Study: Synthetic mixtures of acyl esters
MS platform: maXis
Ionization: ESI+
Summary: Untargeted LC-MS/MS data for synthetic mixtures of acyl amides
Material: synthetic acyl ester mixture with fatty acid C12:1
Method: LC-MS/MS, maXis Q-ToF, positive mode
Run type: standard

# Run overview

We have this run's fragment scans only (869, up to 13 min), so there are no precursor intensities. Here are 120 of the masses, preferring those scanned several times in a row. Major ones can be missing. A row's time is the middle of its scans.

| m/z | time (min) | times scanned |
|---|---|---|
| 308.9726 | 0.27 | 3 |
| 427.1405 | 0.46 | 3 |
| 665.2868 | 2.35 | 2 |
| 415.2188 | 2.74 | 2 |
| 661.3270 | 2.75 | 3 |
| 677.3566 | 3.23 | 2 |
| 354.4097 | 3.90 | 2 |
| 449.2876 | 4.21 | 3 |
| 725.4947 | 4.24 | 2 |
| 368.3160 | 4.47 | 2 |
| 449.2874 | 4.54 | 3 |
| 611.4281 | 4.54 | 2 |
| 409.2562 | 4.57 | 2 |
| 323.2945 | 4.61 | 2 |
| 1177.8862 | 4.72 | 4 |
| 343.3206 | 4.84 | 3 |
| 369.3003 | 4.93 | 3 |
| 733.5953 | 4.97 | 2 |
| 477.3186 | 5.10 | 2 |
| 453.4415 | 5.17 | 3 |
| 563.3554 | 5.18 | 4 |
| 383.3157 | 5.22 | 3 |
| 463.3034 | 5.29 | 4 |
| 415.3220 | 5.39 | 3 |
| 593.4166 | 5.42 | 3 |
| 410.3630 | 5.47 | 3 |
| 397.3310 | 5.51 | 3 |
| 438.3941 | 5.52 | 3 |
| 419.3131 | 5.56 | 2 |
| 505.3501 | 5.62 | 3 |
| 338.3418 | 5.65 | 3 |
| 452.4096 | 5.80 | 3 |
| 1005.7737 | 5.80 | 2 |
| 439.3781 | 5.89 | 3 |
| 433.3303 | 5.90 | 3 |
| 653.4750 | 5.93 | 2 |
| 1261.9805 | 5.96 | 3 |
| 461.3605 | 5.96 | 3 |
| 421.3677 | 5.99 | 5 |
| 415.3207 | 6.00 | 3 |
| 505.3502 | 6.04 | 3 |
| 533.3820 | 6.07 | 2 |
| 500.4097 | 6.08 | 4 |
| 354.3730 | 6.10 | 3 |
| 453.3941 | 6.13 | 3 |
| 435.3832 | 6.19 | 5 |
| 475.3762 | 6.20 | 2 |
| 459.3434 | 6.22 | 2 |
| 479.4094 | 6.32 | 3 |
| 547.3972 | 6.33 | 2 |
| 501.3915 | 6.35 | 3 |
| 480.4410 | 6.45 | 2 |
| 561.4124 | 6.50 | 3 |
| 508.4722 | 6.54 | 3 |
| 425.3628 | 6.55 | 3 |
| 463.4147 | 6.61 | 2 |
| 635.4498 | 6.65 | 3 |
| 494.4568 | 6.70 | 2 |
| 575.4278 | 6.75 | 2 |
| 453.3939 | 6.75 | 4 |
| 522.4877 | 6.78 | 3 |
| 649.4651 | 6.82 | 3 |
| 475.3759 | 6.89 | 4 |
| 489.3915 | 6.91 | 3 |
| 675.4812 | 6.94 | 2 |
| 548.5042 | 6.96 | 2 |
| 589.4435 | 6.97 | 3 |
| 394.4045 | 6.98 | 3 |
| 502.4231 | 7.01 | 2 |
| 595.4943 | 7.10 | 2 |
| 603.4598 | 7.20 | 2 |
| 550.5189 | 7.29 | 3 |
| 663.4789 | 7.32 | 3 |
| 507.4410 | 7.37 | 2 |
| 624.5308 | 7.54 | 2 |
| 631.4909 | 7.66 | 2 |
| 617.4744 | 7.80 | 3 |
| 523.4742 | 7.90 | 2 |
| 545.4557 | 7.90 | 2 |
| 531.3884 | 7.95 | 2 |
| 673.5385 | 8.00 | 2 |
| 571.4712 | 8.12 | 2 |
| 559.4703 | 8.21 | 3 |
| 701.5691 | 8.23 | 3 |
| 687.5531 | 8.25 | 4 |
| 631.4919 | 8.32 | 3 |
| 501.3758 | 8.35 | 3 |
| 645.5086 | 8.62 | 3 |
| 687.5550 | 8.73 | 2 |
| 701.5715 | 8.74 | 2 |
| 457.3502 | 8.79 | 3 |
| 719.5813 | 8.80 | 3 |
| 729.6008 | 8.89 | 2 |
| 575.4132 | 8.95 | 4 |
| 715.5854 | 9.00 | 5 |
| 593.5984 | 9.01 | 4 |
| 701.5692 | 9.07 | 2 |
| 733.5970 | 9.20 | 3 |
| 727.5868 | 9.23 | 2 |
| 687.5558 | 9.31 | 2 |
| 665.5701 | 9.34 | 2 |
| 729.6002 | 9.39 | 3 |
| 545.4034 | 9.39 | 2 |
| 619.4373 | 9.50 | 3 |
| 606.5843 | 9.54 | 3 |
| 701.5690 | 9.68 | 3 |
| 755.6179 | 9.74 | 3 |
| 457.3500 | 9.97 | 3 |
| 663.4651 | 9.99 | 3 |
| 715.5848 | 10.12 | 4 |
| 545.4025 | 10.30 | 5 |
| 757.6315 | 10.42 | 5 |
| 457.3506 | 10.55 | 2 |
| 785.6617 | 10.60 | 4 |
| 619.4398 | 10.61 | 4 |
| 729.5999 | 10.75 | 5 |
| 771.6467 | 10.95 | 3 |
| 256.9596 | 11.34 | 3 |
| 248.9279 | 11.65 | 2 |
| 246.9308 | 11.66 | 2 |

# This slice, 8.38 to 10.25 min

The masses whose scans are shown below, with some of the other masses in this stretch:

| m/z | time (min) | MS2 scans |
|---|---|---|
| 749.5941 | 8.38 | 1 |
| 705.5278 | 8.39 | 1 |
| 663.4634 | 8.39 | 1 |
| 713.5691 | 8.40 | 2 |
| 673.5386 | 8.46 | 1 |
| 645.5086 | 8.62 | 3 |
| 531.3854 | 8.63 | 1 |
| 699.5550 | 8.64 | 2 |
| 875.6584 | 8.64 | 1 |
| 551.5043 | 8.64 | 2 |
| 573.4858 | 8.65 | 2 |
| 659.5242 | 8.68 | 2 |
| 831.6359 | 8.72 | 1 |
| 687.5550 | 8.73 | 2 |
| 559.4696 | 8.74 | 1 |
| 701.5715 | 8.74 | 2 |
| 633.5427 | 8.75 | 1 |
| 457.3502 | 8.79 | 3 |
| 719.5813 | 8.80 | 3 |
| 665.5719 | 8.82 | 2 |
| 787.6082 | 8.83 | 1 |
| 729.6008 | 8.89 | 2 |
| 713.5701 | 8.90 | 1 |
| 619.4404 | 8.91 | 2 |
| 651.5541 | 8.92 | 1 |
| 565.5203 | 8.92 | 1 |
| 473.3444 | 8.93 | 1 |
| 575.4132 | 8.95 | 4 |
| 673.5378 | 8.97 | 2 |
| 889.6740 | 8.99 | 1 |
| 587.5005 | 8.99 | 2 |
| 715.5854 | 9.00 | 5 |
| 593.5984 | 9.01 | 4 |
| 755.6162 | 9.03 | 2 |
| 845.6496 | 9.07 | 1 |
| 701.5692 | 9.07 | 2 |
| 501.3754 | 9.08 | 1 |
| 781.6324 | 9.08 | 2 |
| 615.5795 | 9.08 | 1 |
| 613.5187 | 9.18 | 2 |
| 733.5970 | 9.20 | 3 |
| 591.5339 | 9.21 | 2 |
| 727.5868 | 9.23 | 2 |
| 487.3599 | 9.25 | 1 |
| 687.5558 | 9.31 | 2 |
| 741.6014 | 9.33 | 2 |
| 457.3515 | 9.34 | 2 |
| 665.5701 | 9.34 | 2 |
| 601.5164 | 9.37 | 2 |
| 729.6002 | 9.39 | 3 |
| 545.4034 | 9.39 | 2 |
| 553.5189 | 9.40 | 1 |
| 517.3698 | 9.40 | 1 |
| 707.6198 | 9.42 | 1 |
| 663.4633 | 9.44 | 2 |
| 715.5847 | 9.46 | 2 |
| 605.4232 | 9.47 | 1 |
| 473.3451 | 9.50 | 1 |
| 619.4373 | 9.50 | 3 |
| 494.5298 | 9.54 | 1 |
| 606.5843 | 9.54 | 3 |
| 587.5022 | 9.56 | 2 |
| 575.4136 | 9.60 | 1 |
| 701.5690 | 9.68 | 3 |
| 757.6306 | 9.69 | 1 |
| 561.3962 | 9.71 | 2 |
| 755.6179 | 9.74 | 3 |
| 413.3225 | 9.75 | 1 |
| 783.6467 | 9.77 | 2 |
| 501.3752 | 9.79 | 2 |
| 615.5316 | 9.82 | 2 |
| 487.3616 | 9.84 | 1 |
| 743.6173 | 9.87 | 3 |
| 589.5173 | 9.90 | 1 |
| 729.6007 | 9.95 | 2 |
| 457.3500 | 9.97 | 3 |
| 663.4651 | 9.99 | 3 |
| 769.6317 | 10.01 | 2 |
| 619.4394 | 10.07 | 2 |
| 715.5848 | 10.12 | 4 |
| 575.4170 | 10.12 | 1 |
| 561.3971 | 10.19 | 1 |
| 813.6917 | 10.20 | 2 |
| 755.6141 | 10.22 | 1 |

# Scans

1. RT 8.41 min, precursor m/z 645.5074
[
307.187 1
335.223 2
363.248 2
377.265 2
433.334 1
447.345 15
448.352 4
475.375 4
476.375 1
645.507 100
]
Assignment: Ion formula probably C40H69O6+. Confidence 0.61.
Assigned peaks:
  447.345 C28H47O4+
  448.352 C28H48O4+•
  475.375 C30H51O4+
  645.507 C40H69O6+ (precursor)

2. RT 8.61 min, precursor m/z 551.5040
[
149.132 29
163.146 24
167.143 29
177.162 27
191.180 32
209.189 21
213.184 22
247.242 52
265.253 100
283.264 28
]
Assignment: Ion formula C35H67O4+; adduct and structure open. Confidence 0.92. Likely class: Fatty Acyls.
Assigned peaks:
  149.132 C11H17+
  167.143 C11H19O+
  209.189 C14H25O+
  213.184 C13H25O2+
  247.242 C18H31+
  265.253 C18H33O+

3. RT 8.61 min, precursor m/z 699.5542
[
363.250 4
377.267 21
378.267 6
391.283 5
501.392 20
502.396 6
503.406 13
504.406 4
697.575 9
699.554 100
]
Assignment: Ion formula probably C44H75O6+.
Assigned peaks:
  377.267 C23H37O4+
  391.283 C24H39O4+
  501.392 C32H53O4+
  503.406 C32H55O4+
  699.554 C44H75O6+ (precursor)

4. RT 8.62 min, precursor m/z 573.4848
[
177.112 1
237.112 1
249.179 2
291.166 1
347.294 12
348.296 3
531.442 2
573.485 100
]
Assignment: Tentatively FAHFA 35:1, CCCCCCCC=CCCCCCCCC(=O)OC(CCCCCCCCC)CCCCCCCC(=O)O or a related isomer (C35H66O4, [M+Na]+). Confidence 0.69. Likely class: Fatty Acyls. Another ion of the same compound would help confirm this.
Assigned peaks:
  347.294 C23H39O2+
  573.485 C35H66NaO4+ (precursor)

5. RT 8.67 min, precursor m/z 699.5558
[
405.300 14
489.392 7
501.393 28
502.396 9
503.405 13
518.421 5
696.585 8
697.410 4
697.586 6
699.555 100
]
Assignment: Ion formula probably C44H75O6+.
Assigned peaks:
  405.300 C25H41O4+
  489.392 C31H53O4+
  501.393 C32H53O4+
  699.555 C44H75O6+ (precursor)

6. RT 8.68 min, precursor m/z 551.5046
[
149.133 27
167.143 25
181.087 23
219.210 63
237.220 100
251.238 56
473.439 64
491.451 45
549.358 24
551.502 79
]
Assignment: Comes out with scan 4, and together they fit one molecule, C35H66O4, as [M+Na]+ there and [M+H]+ here. So this ion is probably C35H67O4+.

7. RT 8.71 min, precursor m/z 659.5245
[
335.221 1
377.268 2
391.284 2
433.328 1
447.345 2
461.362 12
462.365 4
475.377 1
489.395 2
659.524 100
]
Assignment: Ion formula probably C41H71O6+.
Assigned peaks:
  335.221 C20H31O4+
  377.268 C23H37O4+
  391.284 C24H39O4+
  433.328 C27H45O4+
  447.345 C28H47O4+
  461.362 C29H49O4+
  475.377 C30H51O4+
  659.524 C41H71O6+ (precursor)

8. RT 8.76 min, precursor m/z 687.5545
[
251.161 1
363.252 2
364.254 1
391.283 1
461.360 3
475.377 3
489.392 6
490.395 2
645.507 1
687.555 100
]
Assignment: Ion formula probably C41H76NaO6+. Another ion of the same compound would help confirm this. Confidence 0.80.
Assigned peaks:
  251.161 C13H24NaO3+
  363.252 C22H35O4+
  391.283 C24H39O4+
  475.377 C30H51O4+
  489.392 C31H53O4+
  687.555 C41H76NaO6+ (precursor)

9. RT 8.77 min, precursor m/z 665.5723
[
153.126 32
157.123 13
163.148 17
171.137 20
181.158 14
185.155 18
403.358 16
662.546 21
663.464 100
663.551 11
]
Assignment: Ion formula probably C41H77O6+.

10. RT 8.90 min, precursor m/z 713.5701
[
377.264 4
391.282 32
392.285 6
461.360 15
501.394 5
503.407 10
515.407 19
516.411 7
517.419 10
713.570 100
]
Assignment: Ion formula probably C45H77O6+.
Assigned peaks:
  391.282 C24H39O4+
  461.360 C29H49O4+
  501.394 C32H53O4+
  503.407 C32H55O4+
  515.407 C33H55O4+
  713.570 C45H77O6+ (precursor)

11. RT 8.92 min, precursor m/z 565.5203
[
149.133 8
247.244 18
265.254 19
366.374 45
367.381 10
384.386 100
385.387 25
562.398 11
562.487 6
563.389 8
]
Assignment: Ion formula C36H69O4+; adduct and structure open. A better scan would help confirm this. Much of the strong signal is not assigned to this ion.

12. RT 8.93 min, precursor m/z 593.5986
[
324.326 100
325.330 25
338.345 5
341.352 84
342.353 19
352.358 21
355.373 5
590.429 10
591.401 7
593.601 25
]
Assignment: C38H77N2O2+; most likely C38H76N2O2 as [M+H]+. No structure assigned. Confidence 0.95. Likely class: Fatty Acyls.
Assigned peaks:
  324.326 C21H42NO+
  341.352 C21H45N2O+
  593.601 C38H77N2O2+ (precursor)
Candidates for C38H76N2O2 [M+H]+, with the chance of each:
  CCCCCCCCCCCCCCCCC(=O)NCCCCNC(=O)CCCCCCCCCCCCCCCC (in silico): 14%
  not listed: 86%

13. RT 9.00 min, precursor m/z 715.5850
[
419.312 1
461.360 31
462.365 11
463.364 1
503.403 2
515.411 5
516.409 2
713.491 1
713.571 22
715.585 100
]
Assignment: Ion formula probably C45H79O6+. A better scan would help confirm this.

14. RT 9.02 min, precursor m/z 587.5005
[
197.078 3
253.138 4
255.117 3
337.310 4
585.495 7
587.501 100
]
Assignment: Ion formula probably C36H68NaO4+.

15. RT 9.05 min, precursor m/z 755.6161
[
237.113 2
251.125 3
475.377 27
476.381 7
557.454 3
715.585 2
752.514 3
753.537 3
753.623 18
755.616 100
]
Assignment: Ion formula probably C46H84NaO6+. Confidence 0.64.
Assigned peaks:
  251.125 C12H20NaO4+
  475.377 C30H51O4+
  755.616 C46H84NaO6+ (precursor)

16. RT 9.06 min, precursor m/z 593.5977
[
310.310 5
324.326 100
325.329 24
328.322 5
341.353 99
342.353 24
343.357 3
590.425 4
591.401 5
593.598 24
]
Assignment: C38H77N2O2+; most likely C38H76N2O2 as [M+H]+. No structure assigned.

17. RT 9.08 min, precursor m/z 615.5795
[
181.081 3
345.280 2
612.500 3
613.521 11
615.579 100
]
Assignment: Comes out with scan 12, and together they fit one molecule, C38H76N2O2, as [M+H]+ there and [M+Na]+ here. So this ion is probably C38H76N2NaO2+.

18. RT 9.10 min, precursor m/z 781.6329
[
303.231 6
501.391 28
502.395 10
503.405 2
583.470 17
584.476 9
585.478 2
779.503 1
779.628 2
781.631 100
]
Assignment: Ion formula probably C48H86NaO6+.
Assigned peaks:
  303.231 C20H31O2+
  503.405 C30H56NaO4+
  583.470 C38H63O4+

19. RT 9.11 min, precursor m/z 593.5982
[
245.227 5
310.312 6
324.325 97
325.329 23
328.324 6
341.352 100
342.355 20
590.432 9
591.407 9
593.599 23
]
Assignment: C38H77N2O2+; most likely C38H76N2O2 as [M+H]+. No structure assigned. Confidence 0.96. Likely class: Fatty Acyls.
Assigned peaks:
  324.325 C21H42NO+
  341.352 C21H45N2O+
  593.599 C38H77N2O2+ (precursor)
Candidates for C38H76N2O2 [M+H]+, with the chance of each:
  CCCCCCCCCCCCCCCCC(=O)NCCCCNC(=O)CCCCCCCCCCCCCCCC (in silico): 14%
  not listed: 86%

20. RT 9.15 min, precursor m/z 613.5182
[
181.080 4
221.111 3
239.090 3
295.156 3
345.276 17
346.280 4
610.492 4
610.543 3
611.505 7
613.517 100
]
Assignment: Ion formula probably C40H69O4+. A better scan would help confirm this.

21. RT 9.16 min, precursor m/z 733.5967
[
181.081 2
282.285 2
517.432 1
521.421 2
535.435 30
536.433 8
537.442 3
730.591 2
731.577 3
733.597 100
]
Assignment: Ion formula probably C45H81O7+. Another ion of the same compound would help confirm this. Confidence 0.55.
Assigned peaks:
  535.435 C33H59O5+
  733.597 C45H81O7+ (precursor)

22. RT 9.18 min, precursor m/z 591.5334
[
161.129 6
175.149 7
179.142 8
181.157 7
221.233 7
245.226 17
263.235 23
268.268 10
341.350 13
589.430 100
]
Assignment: Ion formula probably C38H71O4+. A better scan would help confirm this. Much of the strong signal is not assigned to this ion.

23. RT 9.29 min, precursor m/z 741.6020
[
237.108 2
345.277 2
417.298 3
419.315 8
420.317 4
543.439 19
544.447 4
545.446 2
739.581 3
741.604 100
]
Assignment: Ion formula probably C47H81O6+.
Assigned peaks:
  345.277 C23H37O2+
  417.298 C26H41O4+
  419.315 C26H43O4+
  543.439 C35H59O4+
  544.447 C35H60O4+•
  741.604 C47H81O6+ (precursor)

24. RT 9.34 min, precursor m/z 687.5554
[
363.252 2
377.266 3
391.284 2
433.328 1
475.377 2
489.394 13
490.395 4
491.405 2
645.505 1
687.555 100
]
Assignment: Ion formula probably C43H75O6+. Confidence 0.56.
Assigned peaks:
  363.252 C22H35O4+
  377.266 C23H37O4+
  391.284 C24H39O4+
  475.377 C30H51O4+
  489.394 C31H53O4+
  645.505 C40H69O6+ (C3H6 lost)
  687.555 C43H75O6+ (precursor)

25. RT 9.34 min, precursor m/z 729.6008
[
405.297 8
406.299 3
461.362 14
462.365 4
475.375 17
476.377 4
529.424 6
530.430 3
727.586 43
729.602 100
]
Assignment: Ion formula C44H82NaO6+; adduct and structure open.

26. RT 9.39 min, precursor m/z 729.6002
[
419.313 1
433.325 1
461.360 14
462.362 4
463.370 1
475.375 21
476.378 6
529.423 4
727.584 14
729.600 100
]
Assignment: C44H82NaO6+; most likely C44H82O6 as [M+Na]+. No structure assigned. Confidence 0.97. Likely class: Glycerolipids.
Assigned peaks:
  529.423 C32H58NaO4+
  729.600 C44H82NaO6+ (precursor)

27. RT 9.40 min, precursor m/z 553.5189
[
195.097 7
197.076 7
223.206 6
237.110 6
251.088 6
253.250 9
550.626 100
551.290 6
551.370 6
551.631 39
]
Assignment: Ion formula C35H69O4+; adduct and structure open. A better scan would help confirm this. Much of the strong signal is not assigned to this ion.

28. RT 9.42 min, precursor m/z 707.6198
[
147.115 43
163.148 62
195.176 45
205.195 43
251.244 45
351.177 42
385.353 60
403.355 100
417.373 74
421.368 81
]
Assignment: Appears at about the same time as scan 26, and the two masses fit one molecule, C44H82O6, as [M+Na]+ there and [M+H]+ here. That would make the ion C44H83O6+.

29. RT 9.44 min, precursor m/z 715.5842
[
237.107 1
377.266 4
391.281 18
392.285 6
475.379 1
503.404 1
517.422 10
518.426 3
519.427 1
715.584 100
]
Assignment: Ion formula probably C43H80NaO6+.
Assigned peaks:
  503.404 C30H56NaO4+

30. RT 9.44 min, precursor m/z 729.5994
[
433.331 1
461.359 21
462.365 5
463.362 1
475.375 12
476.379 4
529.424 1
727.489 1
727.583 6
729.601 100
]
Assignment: C44H82NaO6+; most likely C44H82O6 as [M+Na]+. No structure assigned. Confidence 0.96. Likely class: Glycerolipids.
Assigned peaks:
  433.331 C27H45O4+
  729.601 C44H82NaO6+ (precursor)

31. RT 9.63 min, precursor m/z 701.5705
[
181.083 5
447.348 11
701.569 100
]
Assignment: Ion formula probably C42H78NaO6+. A better scan would help confirm this.

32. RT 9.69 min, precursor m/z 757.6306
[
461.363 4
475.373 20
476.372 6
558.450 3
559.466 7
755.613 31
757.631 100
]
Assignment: Ion formula probably C46H86NaO6+. A better scan would help confirm this.

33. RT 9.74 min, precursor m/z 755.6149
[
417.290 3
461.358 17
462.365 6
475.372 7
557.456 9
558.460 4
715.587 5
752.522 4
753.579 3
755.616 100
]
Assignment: Ion formula probably C48H83O6+. A better scan would help confirm this.

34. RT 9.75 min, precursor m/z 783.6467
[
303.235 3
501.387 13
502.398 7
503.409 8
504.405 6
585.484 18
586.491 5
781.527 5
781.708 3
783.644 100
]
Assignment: Ion formula probably C48H88NaO6+. Confidence 0.51.
Assigned peaks:
  503.409 C32H55O4+
  783.644 C48H88NaO6+ (precursor)

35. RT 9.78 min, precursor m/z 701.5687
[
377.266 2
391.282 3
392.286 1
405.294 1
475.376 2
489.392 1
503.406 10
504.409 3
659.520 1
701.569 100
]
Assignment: C42H78NaO6+; most likely C42H78O6 as [M+Na]+. No structure assigned. A better scan would help confirm this. Confidence 0.85.
Assigned peaks:
  489.392 C31H53O4+
  659.520 C39H72NaO6+ (C3H6 lost)
  701.569 C42H78NaO6+ (precursor)

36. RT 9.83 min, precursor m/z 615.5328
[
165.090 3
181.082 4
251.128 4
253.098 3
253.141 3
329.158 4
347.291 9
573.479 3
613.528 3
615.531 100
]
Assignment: Ion formula probably C38H72NaO4+. Another ion of the same compound would help confirm this.

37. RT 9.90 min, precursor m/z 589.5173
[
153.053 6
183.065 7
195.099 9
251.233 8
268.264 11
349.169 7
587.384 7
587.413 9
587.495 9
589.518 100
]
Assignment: Ion formula probably C38H69O4+. A better scan would help confirm this.

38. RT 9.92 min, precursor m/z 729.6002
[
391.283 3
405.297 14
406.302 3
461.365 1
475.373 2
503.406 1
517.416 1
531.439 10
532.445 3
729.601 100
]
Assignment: C44H82NaO6+; most likely C44H82O6 as [M+Na]+. No structure assigned. A better scan would help confirm this. Confidence 0.75.
Assigned peaks:
  391.283 C24H39O4+
  405.297 C23H42NaO4+
  475.373 C28H52NaO4+
  531.439 C34H59O4+
  729.601 C44H82NaO6+ (precursor)

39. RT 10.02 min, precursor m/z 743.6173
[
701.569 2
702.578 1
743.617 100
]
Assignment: Ion formula probably C47H83O6+. A better scan would help confirm this. Confidence 0.84.
Assigned peaks:
  701.569 C44H77O6+ (C3H6 lost)
  702.578 C44H78O6+•
  743.617 C47H83O6+ (precursor)
Candidates for C47H82O6 [M+H]+, with the chance of each:
  CCCCCCCCCCCCCCCC(=O)OCC(COC(=O)CCCCCCCCCCCCCCC)OCc1ccc(C(=O)C(C)(C)C)cc1: 17%
  CCCCCCCCCCCCCCCC(=O)OCC(COCc1ccc(C(=O)C(C)(C)C)cc1)OC(=O)CCCCCCCCCCCCCCC: 9%
  not listed: 74%

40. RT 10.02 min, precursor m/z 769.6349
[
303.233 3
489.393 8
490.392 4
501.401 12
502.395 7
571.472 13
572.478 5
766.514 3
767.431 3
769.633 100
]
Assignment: Ion formula probably C49H85O6+.

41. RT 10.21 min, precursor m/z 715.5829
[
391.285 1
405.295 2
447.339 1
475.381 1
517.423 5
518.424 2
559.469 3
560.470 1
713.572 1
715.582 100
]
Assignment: Ion formula probably C43H80NaO6+.
Assigned peaks:
  405.295 C23H42NaO4+
  517.423 C33H57O4+
  715.582 C43H80NaO6+ (precursor)

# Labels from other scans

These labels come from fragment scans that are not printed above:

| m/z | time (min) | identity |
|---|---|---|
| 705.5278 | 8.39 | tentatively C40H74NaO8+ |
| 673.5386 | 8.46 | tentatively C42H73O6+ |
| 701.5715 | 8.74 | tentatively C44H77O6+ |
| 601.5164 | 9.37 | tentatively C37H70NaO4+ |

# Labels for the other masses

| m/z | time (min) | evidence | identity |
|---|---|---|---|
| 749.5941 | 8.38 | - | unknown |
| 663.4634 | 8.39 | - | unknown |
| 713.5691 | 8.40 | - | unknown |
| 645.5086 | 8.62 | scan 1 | tentatively C40H69O6+ |
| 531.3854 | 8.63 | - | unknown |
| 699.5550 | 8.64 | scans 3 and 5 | tentatively C44H75O6+ |
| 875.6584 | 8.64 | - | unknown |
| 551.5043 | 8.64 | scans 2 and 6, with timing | probably [M+H]+ of the molecule that gives 573.4858 (tentatively FAHFA 35:1 or an isomer) |
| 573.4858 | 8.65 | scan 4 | tentatively FAHFA 35:1 or an isomer, C35H66O4 [M+Na]+ |
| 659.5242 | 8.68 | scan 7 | tentatively C41H71O6+ |
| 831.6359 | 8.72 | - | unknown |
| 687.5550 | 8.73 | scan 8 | tentatively C41H76NaO6+ |
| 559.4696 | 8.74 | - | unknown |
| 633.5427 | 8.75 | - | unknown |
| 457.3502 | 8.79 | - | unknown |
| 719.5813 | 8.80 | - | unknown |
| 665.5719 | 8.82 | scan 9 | tentatively C41H77O6+ |
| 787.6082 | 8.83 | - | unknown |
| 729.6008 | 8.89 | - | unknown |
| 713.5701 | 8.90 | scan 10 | tentatively C45H77O6+ |
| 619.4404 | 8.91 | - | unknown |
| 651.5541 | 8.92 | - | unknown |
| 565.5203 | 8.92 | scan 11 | probably C36H69O4+ (the spectrum may be mixed) |
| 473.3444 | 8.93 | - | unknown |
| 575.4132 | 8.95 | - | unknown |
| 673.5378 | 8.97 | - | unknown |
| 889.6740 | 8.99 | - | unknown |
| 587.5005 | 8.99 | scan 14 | tentatively C36H68NaO4+ |
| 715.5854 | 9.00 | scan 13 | tentatively C45H79O6+ |
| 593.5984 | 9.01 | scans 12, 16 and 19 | probably C38H76N2O2 [M+H]+ |
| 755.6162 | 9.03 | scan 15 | tentatively C46H84NaO6+ |
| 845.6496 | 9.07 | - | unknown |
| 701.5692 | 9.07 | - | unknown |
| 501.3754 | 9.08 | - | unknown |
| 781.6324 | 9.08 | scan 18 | tentatively C48H86NaO6+ |
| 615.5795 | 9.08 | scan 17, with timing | probably [M+Na]+ of the molecule that gives 593.5984 (C38H76N2O2) |
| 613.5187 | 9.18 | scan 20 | tentatively C40H69O4+ |
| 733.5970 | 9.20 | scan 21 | tentatively C45H81O7+ |
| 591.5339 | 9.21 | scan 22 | tentatively C38H71O4+ (the spectrum may be mixed) |
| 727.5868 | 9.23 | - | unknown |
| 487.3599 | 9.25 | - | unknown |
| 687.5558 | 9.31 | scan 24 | tentatively C43H75O6+ |
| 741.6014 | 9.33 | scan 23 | tentatively C47H81O6+ |
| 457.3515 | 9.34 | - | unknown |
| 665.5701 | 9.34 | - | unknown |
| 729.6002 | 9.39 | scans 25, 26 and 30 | probably C44H82O6 [M+Na]+ |
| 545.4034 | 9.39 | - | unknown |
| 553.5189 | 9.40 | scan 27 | probably C35H69O4+ (the spectrum may be mixed) |
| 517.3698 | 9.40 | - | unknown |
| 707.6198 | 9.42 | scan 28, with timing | probably [M+H]+ of the molecule that gives 729.6002 (C44H82O6) |
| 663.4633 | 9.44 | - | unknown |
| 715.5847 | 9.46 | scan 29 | tentatively C43H80NaO6+ |
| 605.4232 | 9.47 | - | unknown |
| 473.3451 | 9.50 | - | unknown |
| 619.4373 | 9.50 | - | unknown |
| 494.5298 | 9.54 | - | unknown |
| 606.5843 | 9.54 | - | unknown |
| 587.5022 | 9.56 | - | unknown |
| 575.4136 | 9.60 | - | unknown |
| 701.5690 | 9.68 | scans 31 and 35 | probably C42H78O6 [M+Na]+ |
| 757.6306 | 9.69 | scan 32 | tentatively C46H86NaO6+ |
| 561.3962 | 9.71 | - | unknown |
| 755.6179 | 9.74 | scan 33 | tentatively C48H83O6+ |
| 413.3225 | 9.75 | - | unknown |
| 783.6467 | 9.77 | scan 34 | tentatively C48H88NaO6+ |
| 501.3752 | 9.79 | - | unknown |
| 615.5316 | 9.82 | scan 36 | tentatively C38H72NaO4+ |
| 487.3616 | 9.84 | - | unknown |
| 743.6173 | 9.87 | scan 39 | tentatively C47H83O6+ |
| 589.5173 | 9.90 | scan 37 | tentatively C38H69O4+ |
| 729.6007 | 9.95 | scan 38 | probably C44H82O6 [M+Na]+ |
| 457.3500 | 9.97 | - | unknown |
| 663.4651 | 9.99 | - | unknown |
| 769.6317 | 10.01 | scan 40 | tentatively C49H85O6+ |
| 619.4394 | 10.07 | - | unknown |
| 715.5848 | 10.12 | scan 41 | tentatively C43H80NaO6+ |
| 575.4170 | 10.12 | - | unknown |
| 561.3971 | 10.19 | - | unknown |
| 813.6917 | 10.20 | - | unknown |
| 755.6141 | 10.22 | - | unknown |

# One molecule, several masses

- At 8.65 min, 2 masses probably come from one molecule, tentatively FAHFA 35:1 or an isomer (C35H66O4): 573.4858 [M+Na]+ and 551.5043 [M+H]+.
- At 9.01 min, 2 masses probably come from one molecule, C38H76N2O2: 593.5984 [M+H]+ and 615.5795 [M+Na]+.
- At 9.39 min, 2 masses probably come from one molecule, C44H82O6: 729.6002 [M+Na]+ and 707.6198 [M+H]+.